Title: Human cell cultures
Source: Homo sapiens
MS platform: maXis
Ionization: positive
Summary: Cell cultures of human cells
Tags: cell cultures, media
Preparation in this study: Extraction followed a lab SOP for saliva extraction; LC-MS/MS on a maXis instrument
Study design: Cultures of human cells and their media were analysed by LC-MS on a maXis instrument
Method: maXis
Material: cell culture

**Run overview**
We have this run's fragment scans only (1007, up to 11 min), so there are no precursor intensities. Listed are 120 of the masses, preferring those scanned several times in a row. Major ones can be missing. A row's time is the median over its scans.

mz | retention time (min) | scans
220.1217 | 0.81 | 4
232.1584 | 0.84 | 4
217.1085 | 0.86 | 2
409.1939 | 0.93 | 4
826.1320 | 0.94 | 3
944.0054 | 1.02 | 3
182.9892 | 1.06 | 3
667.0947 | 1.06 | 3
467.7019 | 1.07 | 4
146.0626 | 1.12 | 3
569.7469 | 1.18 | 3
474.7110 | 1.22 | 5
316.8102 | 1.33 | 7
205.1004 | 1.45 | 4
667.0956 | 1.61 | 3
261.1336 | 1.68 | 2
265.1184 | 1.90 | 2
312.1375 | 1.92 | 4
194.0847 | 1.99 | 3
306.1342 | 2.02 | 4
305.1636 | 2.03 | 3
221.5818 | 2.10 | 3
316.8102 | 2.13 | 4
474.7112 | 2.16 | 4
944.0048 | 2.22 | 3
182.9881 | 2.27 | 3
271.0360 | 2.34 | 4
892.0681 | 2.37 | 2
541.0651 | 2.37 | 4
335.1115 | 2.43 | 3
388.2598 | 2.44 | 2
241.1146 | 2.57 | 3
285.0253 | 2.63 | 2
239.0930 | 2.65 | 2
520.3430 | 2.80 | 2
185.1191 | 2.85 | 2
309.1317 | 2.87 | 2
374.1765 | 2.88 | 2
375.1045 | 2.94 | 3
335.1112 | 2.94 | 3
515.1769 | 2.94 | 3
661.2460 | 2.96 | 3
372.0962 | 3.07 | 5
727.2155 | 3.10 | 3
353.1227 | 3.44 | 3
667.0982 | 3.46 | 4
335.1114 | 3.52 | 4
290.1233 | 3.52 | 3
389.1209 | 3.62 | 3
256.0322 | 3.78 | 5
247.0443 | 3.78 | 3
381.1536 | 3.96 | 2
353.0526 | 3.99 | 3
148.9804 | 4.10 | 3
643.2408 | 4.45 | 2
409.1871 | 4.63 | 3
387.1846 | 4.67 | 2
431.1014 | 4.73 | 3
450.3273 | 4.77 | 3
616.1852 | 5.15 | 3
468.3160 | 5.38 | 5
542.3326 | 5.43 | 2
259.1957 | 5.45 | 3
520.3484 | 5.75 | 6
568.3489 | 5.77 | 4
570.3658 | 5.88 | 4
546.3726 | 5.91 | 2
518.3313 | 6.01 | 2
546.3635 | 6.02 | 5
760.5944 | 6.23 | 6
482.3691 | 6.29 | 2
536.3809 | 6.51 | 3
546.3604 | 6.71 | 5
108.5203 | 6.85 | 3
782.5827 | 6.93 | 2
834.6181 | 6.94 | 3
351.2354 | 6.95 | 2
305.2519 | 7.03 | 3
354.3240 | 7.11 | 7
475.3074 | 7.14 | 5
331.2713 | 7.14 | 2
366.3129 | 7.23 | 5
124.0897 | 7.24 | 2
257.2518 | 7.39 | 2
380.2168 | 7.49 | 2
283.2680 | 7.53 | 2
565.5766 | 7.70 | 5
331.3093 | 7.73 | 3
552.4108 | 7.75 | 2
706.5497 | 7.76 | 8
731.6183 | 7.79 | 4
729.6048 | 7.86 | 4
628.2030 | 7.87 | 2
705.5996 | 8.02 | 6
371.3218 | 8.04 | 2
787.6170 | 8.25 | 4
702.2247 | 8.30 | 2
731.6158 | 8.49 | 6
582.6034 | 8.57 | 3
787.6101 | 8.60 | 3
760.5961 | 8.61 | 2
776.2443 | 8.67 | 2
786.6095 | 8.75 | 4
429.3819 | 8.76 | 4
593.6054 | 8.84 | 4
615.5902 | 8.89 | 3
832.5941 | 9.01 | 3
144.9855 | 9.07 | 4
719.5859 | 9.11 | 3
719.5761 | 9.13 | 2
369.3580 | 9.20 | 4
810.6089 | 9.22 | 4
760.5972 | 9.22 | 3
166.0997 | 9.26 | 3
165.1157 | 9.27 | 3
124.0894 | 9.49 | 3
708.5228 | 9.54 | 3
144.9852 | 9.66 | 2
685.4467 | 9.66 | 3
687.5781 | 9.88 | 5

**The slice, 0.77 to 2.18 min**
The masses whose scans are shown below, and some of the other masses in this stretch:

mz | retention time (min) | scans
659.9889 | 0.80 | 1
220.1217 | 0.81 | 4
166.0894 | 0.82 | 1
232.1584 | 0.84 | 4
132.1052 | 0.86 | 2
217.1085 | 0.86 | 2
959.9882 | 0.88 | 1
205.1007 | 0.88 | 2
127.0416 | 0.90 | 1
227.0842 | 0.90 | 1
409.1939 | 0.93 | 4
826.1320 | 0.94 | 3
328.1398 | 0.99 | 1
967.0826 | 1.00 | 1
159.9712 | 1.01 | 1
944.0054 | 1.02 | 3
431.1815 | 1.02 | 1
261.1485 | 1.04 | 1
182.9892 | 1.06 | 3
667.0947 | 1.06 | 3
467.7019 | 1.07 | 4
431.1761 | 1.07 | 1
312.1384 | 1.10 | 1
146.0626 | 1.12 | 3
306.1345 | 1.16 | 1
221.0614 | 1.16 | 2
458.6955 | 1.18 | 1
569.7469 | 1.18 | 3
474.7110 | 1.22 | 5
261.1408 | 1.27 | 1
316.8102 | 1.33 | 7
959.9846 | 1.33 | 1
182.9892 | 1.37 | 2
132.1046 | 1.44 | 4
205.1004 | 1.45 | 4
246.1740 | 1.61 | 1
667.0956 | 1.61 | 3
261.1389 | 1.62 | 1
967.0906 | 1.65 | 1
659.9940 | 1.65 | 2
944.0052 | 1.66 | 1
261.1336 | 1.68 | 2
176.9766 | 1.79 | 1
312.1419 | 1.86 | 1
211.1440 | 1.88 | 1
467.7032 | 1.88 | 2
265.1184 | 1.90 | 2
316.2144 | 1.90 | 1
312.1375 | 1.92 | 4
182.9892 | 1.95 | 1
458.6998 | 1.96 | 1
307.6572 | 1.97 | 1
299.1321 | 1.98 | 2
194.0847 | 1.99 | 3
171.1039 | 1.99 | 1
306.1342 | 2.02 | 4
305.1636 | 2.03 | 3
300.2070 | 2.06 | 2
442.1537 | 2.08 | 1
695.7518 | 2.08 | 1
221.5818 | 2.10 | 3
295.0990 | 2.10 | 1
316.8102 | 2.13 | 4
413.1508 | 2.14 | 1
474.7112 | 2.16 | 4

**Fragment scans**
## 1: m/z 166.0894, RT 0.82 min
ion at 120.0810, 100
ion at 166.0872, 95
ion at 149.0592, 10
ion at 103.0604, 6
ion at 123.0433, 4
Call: Phenylalanine, NC(Cc1ccccc1)C(=O)O; C9H11NO2, [M+H]+. No standard was run. Confidence 0.92. Likely class: Carboxylic acids and derivatives.
Possible structures for C9H11NO2 [M+H]+ (probability):
  0.92 Phenylalanine, NC(Cc1ccccc1)C(=O)O
  0.08 other

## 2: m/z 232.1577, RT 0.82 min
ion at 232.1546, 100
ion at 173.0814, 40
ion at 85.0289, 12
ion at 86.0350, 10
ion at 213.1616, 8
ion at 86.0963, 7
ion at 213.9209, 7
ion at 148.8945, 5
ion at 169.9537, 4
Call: Ion formula probably C11H22NO4+. Confidence 0.86.

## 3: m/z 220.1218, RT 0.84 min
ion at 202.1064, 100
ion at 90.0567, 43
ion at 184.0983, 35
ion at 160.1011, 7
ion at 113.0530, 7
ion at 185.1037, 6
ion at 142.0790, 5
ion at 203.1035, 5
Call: pantothenic acid, CC(C)(CO)C(O)C(=O)NCCC(=O)O; C9H17NO5, [M+H]+. No standard was run. Confidence 0.90. Likely class: Organooxygen compounds.
Possible structures for C9H17NO5 [M+H]+ (probability):
  0.90 pantothenic acid, CC(C)(CO)C(O)C(=O)NCCC(=O)O
  0.10 other

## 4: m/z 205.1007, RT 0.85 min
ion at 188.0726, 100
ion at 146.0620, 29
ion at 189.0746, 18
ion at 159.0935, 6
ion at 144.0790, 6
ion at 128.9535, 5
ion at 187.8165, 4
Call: Precursor loses NH3 to 188.0726. Ion formula probably C11H13N2O2+. A better scan would help confirm this. Confidence 0.63.
Possible structures for C11H12N2O2 [M+H]+ (probability):
  0.42 Tryptophan, NC(Cc1c[nH]c2ccccc12)C(=O)O
  0.58 other

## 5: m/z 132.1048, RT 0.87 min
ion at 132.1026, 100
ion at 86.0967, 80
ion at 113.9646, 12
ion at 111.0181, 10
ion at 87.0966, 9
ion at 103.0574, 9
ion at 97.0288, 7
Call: Unknown.

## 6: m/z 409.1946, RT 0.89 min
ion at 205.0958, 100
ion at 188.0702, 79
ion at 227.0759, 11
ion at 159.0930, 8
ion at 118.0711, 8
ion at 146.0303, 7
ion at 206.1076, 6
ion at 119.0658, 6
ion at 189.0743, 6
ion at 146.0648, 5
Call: The ion is C22H25N4O4+. Confidence 0.99. Likely class: Indoles and derivatives.

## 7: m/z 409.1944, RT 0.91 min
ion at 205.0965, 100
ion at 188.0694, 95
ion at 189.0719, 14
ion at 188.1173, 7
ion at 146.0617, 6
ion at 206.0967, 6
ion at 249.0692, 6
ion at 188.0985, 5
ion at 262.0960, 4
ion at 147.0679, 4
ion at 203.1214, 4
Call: The ion is C22H25N4O4+. Confidence 0.99. Likely class: Indoles and derivatives.

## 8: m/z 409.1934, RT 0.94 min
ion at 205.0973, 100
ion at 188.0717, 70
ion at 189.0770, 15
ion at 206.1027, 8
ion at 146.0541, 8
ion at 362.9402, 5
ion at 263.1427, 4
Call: The ion is C22H25N4O4+. Confidence 0.99. Likely class: Indoles and derivatives.

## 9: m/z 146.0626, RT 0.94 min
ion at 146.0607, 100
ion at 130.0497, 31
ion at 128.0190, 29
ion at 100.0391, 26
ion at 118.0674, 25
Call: Precursor loses CO to 118.0674. Ion formula probably C9H8NO+. A better scan would help confirm this.

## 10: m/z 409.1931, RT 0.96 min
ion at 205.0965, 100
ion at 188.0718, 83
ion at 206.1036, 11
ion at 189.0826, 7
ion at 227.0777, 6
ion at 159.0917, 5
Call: The ion is C22H25N4O4+. Confidence 0.99.

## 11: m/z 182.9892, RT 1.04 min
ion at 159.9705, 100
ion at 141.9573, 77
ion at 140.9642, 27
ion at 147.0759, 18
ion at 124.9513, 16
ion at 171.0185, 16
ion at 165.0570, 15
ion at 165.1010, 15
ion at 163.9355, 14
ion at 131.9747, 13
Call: Ion formula probably C9H4NaOS+. A better scan would help confirm this. Much of the strong signal is not assigned to this ion.

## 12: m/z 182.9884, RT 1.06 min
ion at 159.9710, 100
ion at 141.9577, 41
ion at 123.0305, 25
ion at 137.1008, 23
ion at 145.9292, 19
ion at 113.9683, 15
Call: Likely inorganic or metal-containing ion. Confidence 0.80.

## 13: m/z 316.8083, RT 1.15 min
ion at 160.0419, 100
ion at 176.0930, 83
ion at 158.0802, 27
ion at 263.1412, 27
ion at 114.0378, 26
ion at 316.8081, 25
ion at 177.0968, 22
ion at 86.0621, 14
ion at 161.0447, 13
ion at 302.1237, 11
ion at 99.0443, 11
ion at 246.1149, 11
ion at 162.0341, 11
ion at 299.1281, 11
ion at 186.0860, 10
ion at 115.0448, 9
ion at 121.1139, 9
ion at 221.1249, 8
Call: Fragments with one fitting formula: 86.0621 C4H8NO+.

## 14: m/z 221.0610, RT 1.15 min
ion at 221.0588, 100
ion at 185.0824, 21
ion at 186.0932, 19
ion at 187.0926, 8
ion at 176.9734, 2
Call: Likely calcium adduct ion: CaC9H13N2O2+. Confidence 0.77.

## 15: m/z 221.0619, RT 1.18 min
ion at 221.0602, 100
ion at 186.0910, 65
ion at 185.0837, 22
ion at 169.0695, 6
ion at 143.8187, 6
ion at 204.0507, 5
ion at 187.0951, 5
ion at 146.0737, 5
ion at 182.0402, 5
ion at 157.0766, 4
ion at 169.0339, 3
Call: Ion C10H10ClN4+, likely [M+H]+ of C10H9ClN4; structure open. Confidence 0.94.
Possible structures for C10H9ClN4 [M+H]+ (probability):
  0.29 4-N-(6-chloropyridazin-3-yl)benzene-1,4-diamine, Nc1ccc(Nc2ccc(Cl)nn2)cc1
  0.04 4-N-(5-chloropyrimidin-2-yl)benzene-1,4-diamine, Nc1ccc(Nc2ncc(Cl)cn2)cc1
  0.03 Nc1ccc(Nc2nccc(Cl)n2)cc1 (in silico)
  0.64 other

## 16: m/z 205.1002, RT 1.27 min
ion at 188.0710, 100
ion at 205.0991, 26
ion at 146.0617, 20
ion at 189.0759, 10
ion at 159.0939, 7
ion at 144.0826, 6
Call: The ion is C11H13N2O2+. Confidence 1.00. Likely class: Indoles and derivatives.

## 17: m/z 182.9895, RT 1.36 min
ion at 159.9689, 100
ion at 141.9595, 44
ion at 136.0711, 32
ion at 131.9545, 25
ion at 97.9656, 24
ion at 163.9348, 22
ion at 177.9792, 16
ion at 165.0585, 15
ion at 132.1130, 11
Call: Ion formula probably C9H4NaOS+. A better scan would help confirm this. Much of the strong signal is not assigned to this ion.

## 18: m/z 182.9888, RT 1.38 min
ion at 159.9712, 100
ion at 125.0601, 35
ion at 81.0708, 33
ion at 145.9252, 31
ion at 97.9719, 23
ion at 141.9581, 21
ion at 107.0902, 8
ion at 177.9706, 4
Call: Ion formula probably C9H4NaOS+. A better scan would help confirm this. Much of the strong signal is not assigned to this ion.

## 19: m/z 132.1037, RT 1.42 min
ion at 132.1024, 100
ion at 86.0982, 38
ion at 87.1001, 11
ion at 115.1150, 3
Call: Precursor loses CH2O2 to 86.0982. Ion C6H14NO2+, likely [M+H]+ of C6H13NO2; structure open. Confidence 0.85. Likely class: Carboxylic acids and derivatives.
Possible structures for C6H13NO2 [M+H]+ (probability):
  0.27 Isoleucine, CCC(C)C(N)C(=O)O
  0.06 Leucine, CC(C)CC(N)C(=O)O
  0.67 other

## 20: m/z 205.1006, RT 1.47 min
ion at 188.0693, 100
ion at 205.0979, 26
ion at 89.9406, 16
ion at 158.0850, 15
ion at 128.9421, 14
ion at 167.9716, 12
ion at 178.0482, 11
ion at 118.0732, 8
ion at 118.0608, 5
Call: Ion C11H13N2O2+, likely [M+H]+ of C11H12N2O2; structure open. A better scan would help confirm this. Confidence 0.89.
Possible structures for C11H12N2O2 [M+H]+ (probability):
  0.11 2-(1H-indol-3-ylmethylamino)acetic acid, O=C(O)CNCc1c[nH]c2ccccc12
  0.10 Tryptophan, NC(Cc1c[nH]c2ccccc12)C(=O)O
  0.06 Isotryptophan, NC(Cc1cc2ccccc2[nH]1)C(=O)O
  0.73 other

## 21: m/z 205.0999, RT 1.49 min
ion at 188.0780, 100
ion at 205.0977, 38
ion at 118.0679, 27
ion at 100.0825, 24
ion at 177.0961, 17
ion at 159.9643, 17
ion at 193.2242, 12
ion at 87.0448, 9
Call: Ion formula probably C11H13N2O2+. A better scan would help confirm this. Much of the strong signal is not assigned to this ion.

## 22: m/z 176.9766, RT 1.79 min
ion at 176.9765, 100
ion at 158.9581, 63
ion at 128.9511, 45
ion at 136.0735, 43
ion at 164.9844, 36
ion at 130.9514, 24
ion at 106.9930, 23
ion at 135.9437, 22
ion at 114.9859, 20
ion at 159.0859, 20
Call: Likely inorganic or metal-containing ion. A better scan would help confirm this. Confidence 0.74.

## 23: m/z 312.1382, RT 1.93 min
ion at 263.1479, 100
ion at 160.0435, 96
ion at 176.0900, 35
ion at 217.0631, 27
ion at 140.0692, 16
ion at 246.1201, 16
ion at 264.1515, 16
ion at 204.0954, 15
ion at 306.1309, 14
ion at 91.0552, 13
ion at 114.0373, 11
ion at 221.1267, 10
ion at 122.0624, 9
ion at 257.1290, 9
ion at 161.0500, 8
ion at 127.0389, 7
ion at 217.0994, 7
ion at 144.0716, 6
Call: Fragments with one fitting formula: 91.0552 C7H7+.

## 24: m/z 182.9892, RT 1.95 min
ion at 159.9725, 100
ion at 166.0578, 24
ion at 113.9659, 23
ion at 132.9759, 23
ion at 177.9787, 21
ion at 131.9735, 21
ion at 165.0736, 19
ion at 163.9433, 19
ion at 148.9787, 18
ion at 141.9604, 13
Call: Ion formula probably C9H4NaOS+. A better scan would help confirm this. Much of the strong signal is not assigned to this ion.

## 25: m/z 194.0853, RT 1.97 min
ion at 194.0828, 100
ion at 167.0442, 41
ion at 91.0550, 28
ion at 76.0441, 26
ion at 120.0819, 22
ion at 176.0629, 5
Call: Not annotated.

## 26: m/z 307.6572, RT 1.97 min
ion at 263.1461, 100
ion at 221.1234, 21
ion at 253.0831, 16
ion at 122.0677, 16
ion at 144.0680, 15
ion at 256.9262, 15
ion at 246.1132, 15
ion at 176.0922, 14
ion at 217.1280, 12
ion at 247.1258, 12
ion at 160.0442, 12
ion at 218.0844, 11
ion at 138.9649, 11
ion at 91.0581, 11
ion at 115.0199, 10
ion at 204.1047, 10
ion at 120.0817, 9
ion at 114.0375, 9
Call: No confident match or formula.

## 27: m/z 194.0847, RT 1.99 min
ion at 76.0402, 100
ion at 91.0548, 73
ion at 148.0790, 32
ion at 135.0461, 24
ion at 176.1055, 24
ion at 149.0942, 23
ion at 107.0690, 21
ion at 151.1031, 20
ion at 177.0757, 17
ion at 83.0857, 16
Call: Precursor loses CH2O2 to 148.0790. Tentatively Phenylacetylglycine, O=C(O)CNC(=O)Cc1ccccc1 (C10H11NO3, [M+H]+). A better scan would help confirm this. Confidence 0.59.
Possible structures for C10H11NO3 [M+H]+ (probability):
  0.59 Phenylacetylglycine, O=C(O)CNC(=O)Cc1ccccc1
  0.41 other

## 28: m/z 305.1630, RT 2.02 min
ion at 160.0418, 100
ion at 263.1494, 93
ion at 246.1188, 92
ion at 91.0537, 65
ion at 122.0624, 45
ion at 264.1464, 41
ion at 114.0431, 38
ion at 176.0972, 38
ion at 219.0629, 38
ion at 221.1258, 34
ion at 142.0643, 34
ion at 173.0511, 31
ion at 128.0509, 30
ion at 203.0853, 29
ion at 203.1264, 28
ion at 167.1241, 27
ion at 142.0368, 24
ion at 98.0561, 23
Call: Precursor loses C2H2O to 263.1494.

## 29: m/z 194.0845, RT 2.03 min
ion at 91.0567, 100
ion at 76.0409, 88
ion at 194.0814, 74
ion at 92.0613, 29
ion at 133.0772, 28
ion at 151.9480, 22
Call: The ion is C10H12NO3+. A better scan would help confirm this.

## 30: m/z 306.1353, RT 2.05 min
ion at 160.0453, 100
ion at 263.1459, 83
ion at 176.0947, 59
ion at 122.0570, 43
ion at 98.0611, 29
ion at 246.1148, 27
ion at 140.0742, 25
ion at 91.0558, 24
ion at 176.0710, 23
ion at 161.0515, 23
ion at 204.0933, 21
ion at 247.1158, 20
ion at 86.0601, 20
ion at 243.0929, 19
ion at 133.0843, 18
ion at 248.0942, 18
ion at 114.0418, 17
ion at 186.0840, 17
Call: Precursor loses C2H4O2 to 246.1148. Fragments with one fitting formula: 86.0601 C4H8NO+.

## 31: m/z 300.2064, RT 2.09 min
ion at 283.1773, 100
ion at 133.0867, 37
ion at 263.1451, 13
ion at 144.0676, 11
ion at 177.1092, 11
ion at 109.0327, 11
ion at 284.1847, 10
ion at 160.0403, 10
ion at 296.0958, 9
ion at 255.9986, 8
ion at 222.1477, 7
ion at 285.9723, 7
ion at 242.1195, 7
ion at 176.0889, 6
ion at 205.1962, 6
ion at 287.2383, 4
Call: Precursor loses NH3 to 283.1773. Tentatively Hexaethylene glycol, OCCOCCOCCOCCOCCOCCO (C12H26O7, [M+NH4]+). A better scan would help confirm this. Confidence 0.63.
Possible structures for C12H26O7 [M+NH4]+ (probability):
  0.63 Hexaethylene glycol, OCCOCCOCCOCCOCCOCCO
  0.37 other

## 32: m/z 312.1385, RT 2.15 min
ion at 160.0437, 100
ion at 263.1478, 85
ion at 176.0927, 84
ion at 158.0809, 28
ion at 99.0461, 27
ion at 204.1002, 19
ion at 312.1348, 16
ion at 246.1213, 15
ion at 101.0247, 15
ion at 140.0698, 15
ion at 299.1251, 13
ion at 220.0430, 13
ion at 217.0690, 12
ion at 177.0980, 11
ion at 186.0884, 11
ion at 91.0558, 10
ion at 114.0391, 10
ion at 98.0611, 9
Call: Fragments with one fitting formula: 99.0461 C5H7O2+.

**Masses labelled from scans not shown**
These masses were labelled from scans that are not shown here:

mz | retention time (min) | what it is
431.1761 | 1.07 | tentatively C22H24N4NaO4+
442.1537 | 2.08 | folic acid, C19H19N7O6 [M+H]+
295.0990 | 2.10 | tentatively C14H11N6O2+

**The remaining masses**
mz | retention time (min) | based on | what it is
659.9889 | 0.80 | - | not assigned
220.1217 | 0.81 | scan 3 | pantothenic acid, C9H17NO5 [M+H]+
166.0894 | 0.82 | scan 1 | Phenylalanine, C9H11NO2 [M+H]+
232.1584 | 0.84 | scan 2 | tentatively C11H22NO4+
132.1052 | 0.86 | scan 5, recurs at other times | not assigned (perhaps background, or a peak's tail)
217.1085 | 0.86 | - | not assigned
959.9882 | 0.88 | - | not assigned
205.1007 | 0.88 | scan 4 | tentatively C11H13N2O2+
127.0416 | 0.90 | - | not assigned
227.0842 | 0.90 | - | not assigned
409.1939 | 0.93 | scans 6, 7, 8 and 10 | C22H25N4O4+
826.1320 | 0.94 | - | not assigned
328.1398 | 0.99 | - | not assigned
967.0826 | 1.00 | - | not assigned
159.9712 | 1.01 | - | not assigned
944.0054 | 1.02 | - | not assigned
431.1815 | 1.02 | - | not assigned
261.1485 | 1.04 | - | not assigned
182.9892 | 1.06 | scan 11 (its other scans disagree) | tentatively C9H4NaOS+ (the spectrum may be mixed)
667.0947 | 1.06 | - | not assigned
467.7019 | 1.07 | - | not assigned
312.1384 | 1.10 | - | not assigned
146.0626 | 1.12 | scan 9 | tentatively C9H8NO+
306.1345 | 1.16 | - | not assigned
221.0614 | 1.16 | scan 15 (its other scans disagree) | probably C10H9ClN4 [M+H]+
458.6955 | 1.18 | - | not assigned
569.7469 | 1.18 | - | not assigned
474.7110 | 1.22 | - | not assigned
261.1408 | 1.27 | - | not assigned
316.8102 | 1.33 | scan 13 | not assigned
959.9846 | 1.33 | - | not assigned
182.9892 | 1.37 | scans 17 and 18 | tentatively C9H4NaOS+ (the spectrum may be mixed)
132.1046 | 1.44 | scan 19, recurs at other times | probably C6H13NO2 [M+H]+ (perhaps background, or a peak's tail)
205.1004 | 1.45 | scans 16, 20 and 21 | probably C11H12N2O2 [M+H]+
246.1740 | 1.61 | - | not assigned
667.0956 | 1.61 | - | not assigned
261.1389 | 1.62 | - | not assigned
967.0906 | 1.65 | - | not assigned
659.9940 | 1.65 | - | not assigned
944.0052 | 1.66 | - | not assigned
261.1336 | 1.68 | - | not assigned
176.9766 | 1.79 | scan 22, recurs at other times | probably an inorganic or metal-containing ion (perhaps background, or a peak's tail)
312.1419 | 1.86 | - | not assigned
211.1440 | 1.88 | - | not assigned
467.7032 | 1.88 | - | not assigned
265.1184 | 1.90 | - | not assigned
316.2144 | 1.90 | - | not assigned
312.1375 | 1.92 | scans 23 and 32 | not assigned
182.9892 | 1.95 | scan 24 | tentatively C9H4NaOS+ (the spectrum may be mixed)
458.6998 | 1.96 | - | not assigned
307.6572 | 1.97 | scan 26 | not assigned
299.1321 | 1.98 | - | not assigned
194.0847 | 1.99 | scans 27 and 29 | tentatively Phenylacetylglycine, C10H11NO3 [M+H]+
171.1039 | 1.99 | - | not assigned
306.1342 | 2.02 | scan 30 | not assigned
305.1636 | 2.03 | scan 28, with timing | probably [M+Na]+ of the molecule that gives 300.2070 (tentatively Hexaethylene glycol), usually a lab contaminant
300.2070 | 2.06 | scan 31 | tentatively Hexaethylene glycol, C12H26O7 [M+NH4]+, usually a lab contaminant
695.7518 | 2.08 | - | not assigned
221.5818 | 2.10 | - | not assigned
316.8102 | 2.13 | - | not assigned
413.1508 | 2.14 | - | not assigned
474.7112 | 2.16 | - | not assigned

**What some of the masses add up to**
- At 2.06 min, 2 masses probably come from one molecule, tentatively Hexaethylene glycol (C12H26O7), usually a lab contaminant: 300.2070 [M+NH4]+ and 305.1636 [M+Na]+.